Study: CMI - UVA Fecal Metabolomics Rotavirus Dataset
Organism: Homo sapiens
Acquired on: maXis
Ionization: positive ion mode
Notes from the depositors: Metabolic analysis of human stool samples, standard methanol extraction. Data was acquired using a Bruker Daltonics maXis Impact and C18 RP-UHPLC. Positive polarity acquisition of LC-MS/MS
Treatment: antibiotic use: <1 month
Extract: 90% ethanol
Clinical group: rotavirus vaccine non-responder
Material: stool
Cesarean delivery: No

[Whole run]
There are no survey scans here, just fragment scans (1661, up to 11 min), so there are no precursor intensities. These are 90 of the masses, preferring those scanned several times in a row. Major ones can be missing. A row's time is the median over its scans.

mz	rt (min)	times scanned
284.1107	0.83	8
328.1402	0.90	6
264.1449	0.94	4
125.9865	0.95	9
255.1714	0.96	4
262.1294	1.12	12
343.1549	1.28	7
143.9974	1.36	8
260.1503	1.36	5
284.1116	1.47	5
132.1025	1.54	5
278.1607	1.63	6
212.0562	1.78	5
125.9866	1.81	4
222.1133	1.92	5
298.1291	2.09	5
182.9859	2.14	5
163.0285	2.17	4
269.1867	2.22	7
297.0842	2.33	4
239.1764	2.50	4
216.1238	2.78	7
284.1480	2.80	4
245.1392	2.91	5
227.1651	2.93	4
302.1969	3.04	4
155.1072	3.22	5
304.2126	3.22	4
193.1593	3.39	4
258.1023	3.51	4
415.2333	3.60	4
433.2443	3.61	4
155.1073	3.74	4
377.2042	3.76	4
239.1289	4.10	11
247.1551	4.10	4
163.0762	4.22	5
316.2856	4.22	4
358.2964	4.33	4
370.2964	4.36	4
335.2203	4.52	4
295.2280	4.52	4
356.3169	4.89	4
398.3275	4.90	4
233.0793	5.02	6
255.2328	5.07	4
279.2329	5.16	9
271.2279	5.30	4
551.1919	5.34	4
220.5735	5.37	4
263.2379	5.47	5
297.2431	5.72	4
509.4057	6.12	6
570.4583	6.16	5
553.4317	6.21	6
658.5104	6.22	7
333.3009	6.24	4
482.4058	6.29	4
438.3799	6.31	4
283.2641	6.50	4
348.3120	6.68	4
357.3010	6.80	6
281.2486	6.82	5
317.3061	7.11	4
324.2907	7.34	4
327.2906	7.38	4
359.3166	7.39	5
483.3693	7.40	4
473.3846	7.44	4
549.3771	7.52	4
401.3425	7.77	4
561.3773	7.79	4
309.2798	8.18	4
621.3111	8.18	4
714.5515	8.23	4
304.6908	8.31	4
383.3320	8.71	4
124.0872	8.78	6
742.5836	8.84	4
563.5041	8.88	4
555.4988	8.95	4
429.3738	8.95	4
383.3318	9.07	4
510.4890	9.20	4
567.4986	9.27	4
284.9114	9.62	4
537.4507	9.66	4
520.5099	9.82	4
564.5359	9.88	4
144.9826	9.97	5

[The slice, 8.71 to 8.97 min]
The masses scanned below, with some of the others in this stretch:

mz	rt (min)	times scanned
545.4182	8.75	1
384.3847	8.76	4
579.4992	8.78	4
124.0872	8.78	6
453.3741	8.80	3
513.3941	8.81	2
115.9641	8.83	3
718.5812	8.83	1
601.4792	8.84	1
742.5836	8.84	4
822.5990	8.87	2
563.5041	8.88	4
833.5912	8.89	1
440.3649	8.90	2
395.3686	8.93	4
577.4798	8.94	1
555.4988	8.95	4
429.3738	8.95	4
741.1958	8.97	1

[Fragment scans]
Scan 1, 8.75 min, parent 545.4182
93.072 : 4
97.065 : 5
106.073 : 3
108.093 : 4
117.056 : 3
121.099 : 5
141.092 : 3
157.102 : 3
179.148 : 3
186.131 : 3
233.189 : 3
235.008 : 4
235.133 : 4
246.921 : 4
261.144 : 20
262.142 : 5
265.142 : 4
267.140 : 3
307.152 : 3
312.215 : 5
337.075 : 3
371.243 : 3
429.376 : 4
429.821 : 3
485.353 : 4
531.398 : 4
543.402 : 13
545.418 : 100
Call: Low-mass fragments fit 157.102 C12H13+, 97.065 C6H9O+. Formula: undetermined. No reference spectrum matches.

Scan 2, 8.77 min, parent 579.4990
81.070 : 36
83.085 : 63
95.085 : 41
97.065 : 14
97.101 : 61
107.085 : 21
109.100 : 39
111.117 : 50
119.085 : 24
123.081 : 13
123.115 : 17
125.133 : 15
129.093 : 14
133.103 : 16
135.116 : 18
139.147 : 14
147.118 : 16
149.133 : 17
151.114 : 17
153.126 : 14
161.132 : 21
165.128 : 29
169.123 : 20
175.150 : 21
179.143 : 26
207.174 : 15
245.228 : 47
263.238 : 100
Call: Best ion formula, uncertain: C36H67O5+.
Structure candidates for C36H66O5 [M+H]+, most likely first: CCCCCCC(O)CC=CCCCCCCCC(=O)OC(CC=CCCCCCCCC(=O)O)CCCCCC: 16%; CCCCCCC(O)CC=CCCCCCCCC(=O)OC(=O)CCCCCCCC=CCC(O)CCCCCC: 7%; CCCCCCC(CC=CCCCCCCCC(=O)O)OC(CC=CCCCCCCCC(=O)O)CCCCCC: 5%; 10-[(Z)-10-hydroxyoctadec-12-enoyl]oxyoctadec-12-enoic acid, CCCCCC=CCC(O)CCCCCCCCC(=O)OC(CC=CCCCCC)CCCCCCCCC(=O)O: 3%; other: 69%
Assigned peaks: 81.070 = C6H9+; 83.085 = C6H11+; 95.085 = C7H11+; 97.065 = C6H9O+; 97.101 = C7H13+; 107.085 = C8H11+; 109.100 = C8H13+; 111.117 = C8H15+; 119.085 = C9H11+; 123.081 = C8H11O+; 125.133 = C9H17+; 135.116 = C10H15+; 139.147 = C10H19+; 147.118 = C11H15+; 149.133 = C11H17+; 161.132 = C12H17+; 165.128 = C11H17O+; 169.123 = C10H17O2+; 179.143 = C12H19O+; 207.174 = C14H23O+; 263.238 = C18H31O+

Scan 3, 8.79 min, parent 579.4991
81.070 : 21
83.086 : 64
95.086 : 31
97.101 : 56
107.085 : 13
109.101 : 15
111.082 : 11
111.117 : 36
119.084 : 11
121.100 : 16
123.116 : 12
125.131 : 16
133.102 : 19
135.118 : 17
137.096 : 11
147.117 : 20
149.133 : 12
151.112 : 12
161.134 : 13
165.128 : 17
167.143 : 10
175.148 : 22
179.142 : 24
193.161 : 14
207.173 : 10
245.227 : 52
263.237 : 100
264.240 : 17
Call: Best ion formula, uncertain: C36H67O5+.
Structure candidates for C36H66O5 [M+H]+, most likely first: CCCCCCC(O)CC=CCCCCCCCC(=O)OC(CC=CCCCCCCCC(=O)O)CCCCCC: 16%; CCCCCCC(O)CC=CCCCCCCCC(=O)OC(=O)CCCCCCCC=CCC(O)CCCCCC: 7%; CCCCCCC(CC=CCCCCCCCC(=O)O)OC(CC=CCCCCCCCC(=O)O)CCCCCC: 5%; 10-[(Z)-10-hydroxyoctadec-12-enoyl]oxyoctadec-12-enoic acid, CCCCCC=CCC(O)CCCCCCCCC(=O)OC(CC=CCCCCC)CCCCCCCCC(=O)O: 3%; other: 69%
Assigned peaks: 81.070 = C6H9+; 83.086 = C6H11+; 95.086 = C7H11+; 97.101 = C7H13+; 107.085 = C8H11+; 109.101 = C8H13+; 111.117 = C8H15+; 121.100 = C9H13+; 133.102 = C10H13+; 137.096 = C9H13O+; 147.117 = C11H15+; 149.133 = C11H17+; 151.112 = C10H15O+; 165.128 = C11H17O+; 167.143 = C11H19O+; 175.148 = C13H19+; 179.142 = C12H19O+; 245.227 = C18H29+; 263.237 = C18H31O+

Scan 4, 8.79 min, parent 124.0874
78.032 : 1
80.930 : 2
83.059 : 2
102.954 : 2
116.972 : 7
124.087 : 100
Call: Composition C6H10N3+; not identified further. A better scan would help confirm this.

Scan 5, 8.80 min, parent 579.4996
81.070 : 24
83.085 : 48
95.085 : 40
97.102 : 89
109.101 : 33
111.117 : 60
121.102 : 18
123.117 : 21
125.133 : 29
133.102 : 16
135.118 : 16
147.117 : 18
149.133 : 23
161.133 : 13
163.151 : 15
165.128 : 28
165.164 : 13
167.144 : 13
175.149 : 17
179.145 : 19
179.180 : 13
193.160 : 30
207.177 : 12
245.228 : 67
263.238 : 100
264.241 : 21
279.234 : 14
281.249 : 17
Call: Best ion formula, uncertain: C36H67O5+.
Structure candidates for C36H66O5 [M+H]+, most likely first: CCCCCCC(O)CC=CCCCCCCCC(=O)OC(CC=CCCCCCCCC(=O)O)CCCCCC: 16%; CCCCCCC(O)CC=CCCCCCCCC(=O)OC(=O)CCCCCCCC=CCC(O)CCCCCC: 7%; CCCCCCC(CC=CCCCCCCCC(=O)O)OC(CC=CCCCCCCCC(=O)O)CCCCCC: 5%; 10-[(Z)-10-hydroxyoctadec-12-enoyl]oxyoctadec-12-enoic acid, CCCCCC=CCC(O)CCCCCCCCC(=O)OC(CC=CCCCCC)CCCCCCCCC(=O)O: 3%; other: 69%
Assigned peaks: 81.070 = C6H9+; 83.085 = C6H11+; 95.085 = C7H11+; 97.102 = C7H13+; 109.101 = C8H13+; 111.117 = C8H15+; 123.117 = C9H15+; 125.133 = C9H17+; 133.102 = C10H13+; 135.118 = C10H15+; 147.117 = C11H15+; 149.133 = C11H17+; 161.133 = C12H17+; 165.128 = C11H17O+; 165.164 = C12H21+; 175.149 = C13H19+; 179.180 = C13H23+; 193.160 = C13H21O+; 245.228 = C18H29+; 263.238 = C18H31O+; 281.249 = C18H33O2+

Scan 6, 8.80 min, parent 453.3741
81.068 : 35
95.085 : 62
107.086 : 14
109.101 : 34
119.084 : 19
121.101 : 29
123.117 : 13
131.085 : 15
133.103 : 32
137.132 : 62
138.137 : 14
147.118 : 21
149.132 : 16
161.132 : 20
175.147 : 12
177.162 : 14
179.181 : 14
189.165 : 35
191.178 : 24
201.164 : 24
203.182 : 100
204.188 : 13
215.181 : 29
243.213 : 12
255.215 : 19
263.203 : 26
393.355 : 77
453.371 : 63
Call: Composition C31H49O2+; not identified further. A better scan would help confirm this.

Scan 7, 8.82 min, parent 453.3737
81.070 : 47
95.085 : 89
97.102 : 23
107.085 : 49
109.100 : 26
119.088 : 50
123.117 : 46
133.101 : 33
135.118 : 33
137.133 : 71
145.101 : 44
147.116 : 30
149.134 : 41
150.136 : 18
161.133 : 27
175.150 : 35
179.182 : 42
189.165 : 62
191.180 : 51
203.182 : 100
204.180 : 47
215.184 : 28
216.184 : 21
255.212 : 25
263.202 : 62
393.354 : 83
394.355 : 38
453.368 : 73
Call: Low-mass fragments fit 161.133 C12H17+, 145.101 C11H13+, 137.133 C10H17+, 133.101 C10H13+, 123.117 C9H15+, 107.085 C8H11+, 97.102 C7H13+, 81.070 C6H9+. Formula: undetermined. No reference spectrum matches.

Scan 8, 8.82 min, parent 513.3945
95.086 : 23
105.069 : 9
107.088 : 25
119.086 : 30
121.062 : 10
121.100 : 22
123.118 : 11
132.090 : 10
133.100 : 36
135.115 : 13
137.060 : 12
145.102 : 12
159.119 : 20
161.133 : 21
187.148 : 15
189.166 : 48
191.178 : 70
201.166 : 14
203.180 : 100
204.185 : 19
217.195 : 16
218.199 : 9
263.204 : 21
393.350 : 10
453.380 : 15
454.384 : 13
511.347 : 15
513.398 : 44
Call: Low-mass fragments fit 161.133 C12H17+, 145.102 C11H13+, 119.086 C9H11+, 95.086 C7H11+. Formula: undetermined. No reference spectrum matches.

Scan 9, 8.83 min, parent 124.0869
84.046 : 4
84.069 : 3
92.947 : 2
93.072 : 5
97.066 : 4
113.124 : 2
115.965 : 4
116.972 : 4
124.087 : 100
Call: Best ion formula, uncertain: C6H10N3+. A better scan would help confirm this.

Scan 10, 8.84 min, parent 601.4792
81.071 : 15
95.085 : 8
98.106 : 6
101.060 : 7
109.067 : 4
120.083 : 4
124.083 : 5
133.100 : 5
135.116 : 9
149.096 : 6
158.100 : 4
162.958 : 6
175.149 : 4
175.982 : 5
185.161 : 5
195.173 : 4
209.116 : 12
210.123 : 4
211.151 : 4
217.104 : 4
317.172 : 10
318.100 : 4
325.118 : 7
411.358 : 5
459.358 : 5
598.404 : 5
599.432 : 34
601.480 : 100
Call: Low-mass fragments fit 135.116 C10H15+, 101.060 C5H9O2+, 81.071 C6H9+. Formula: undetermined. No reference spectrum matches.

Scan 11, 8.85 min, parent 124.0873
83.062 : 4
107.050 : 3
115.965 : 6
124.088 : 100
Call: Best ion formula, uncertain: C6H10N3+.

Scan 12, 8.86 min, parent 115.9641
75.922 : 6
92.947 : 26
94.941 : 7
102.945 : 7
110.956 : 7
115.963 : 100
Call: Reads as inorganic or metal-containing ion.

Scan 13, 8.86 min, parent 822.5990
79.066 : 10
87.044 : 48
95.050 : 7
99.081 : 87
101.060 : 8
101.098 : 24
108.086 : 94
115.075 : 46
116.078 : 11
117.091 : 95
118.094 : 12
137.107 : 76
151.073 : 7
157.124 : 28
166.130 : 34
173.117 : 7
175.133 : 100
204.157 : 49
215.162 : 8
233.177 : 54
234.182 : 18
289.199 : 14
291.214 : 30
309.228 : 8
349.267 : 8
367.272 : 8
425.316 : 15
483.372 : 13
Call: Low-mass fragments fit 117.091 C6H13O2+, 99.081 C6H11O+, 95.050 C6H7O+, 87.044 C4H7O2+. Formula: undetermined. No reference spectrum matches.

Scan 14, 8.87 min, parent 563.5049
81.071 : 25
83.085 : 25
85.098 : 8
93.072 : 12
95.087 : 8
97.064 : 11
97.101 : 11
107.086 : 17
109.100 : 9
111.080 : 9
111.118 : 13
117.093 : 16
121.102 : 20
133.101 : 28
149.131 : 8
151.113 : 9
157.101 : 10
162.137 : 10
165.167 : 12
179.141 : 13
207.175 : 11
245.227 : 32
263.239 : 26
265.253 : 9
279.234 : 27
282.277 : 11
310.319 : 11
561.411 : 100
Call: Best ion formula, uncertain: C36H67O4+.

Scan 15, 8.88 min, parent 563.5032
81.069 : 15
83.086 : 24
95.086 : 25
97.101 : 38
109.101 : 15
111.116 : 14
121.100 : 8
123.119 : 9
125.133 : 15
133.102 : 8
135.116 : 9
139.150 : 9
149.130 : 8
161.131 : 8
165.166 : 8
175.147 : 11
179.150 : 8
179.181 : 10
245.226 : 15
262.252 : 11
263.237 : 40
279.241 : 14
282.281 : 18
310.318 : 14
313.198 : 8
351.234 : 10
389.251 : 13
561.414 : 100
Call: Best ion formula, uncertain: C36H67O4+. A better scan would help confirm this.
Assigned peaks: 81.069 = C6H9+; 83.086 = C6H11+; 95.086 = C7H11+; 97.101 = C7H13+; 109.101 = C8H13+; 111.116 = C8H15+; 125.133 = C9H17+; 135.116 = C10H15+; 245.226 = C18H29+; 263.237 = C18H31O+

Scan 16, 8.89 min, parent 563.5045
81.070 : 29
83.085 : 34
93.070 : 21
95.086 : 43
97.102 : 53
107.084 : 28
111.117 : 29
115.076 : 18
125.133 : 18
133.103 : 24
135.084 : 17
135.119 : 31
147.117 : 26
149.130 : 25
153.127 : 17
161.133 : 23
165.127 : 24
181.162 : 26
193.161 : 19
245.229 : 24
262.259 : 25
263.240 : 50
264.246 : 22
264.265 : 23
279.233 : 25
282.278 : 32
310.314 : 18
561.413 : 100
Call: Best ion formula, uncertain: C36H67O4+.

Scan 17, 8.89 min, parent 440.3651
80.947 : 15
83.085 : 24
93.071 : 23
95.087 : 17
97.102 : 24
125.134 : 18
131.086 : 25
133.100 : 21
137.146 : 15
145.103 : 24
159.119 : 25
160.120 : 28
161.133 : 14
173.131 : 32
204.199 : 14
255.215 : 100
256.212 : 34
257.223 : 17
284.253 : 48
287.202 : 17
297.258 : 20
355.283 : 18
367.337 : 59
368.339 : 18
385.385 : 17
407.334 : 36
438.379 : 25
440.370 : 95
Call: Low-mass fragments fit 161.133 C12H17+, 131.086 C10H11+, 97.102 C7H13+, 83.085 C6H11+. Formula: undetermined. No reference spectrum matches.

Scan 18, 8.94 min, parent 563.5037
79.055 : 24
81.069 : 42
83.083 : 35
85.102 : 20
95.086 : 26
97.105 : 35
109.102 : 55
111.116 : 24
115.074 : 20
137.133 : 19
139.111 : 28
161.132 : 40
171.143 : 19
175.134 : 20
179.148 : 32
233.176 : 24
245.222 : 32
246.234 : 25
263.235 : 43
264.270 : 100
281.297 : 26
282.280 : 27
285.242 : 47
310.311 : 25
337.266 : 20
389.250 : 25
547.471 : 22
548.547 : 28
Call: Best ion formula, uncertain: C36H67O4+. A better scan would help confirm this.

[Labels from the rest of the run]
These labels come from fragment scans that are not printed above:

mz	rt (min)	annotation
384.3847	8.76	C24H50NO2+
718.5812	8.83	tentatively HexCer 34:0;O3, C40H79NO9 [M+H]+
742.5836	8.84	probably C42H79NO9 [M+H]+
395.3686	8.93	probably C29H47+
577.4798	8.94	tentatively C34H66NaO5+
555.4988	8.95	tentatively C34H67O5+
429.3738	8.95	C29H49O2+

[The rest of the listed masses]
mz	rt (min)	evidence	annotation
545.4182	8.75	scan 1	unknown
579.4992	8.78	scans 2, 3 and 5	tentatively C36H67O5+
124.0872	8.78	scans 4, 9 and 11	probably C6H10N3+
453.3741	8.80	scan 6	probably C31H49O2+
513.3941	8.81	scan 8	unknown
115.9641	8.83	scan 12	probably an inorganic or metal-containing ion
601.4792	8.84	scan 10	unknown
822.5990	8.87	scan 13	unknown
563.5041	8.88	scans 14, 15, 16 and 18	tentatively C36H67O4+
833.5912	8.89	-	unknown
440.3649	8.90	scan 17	unknown
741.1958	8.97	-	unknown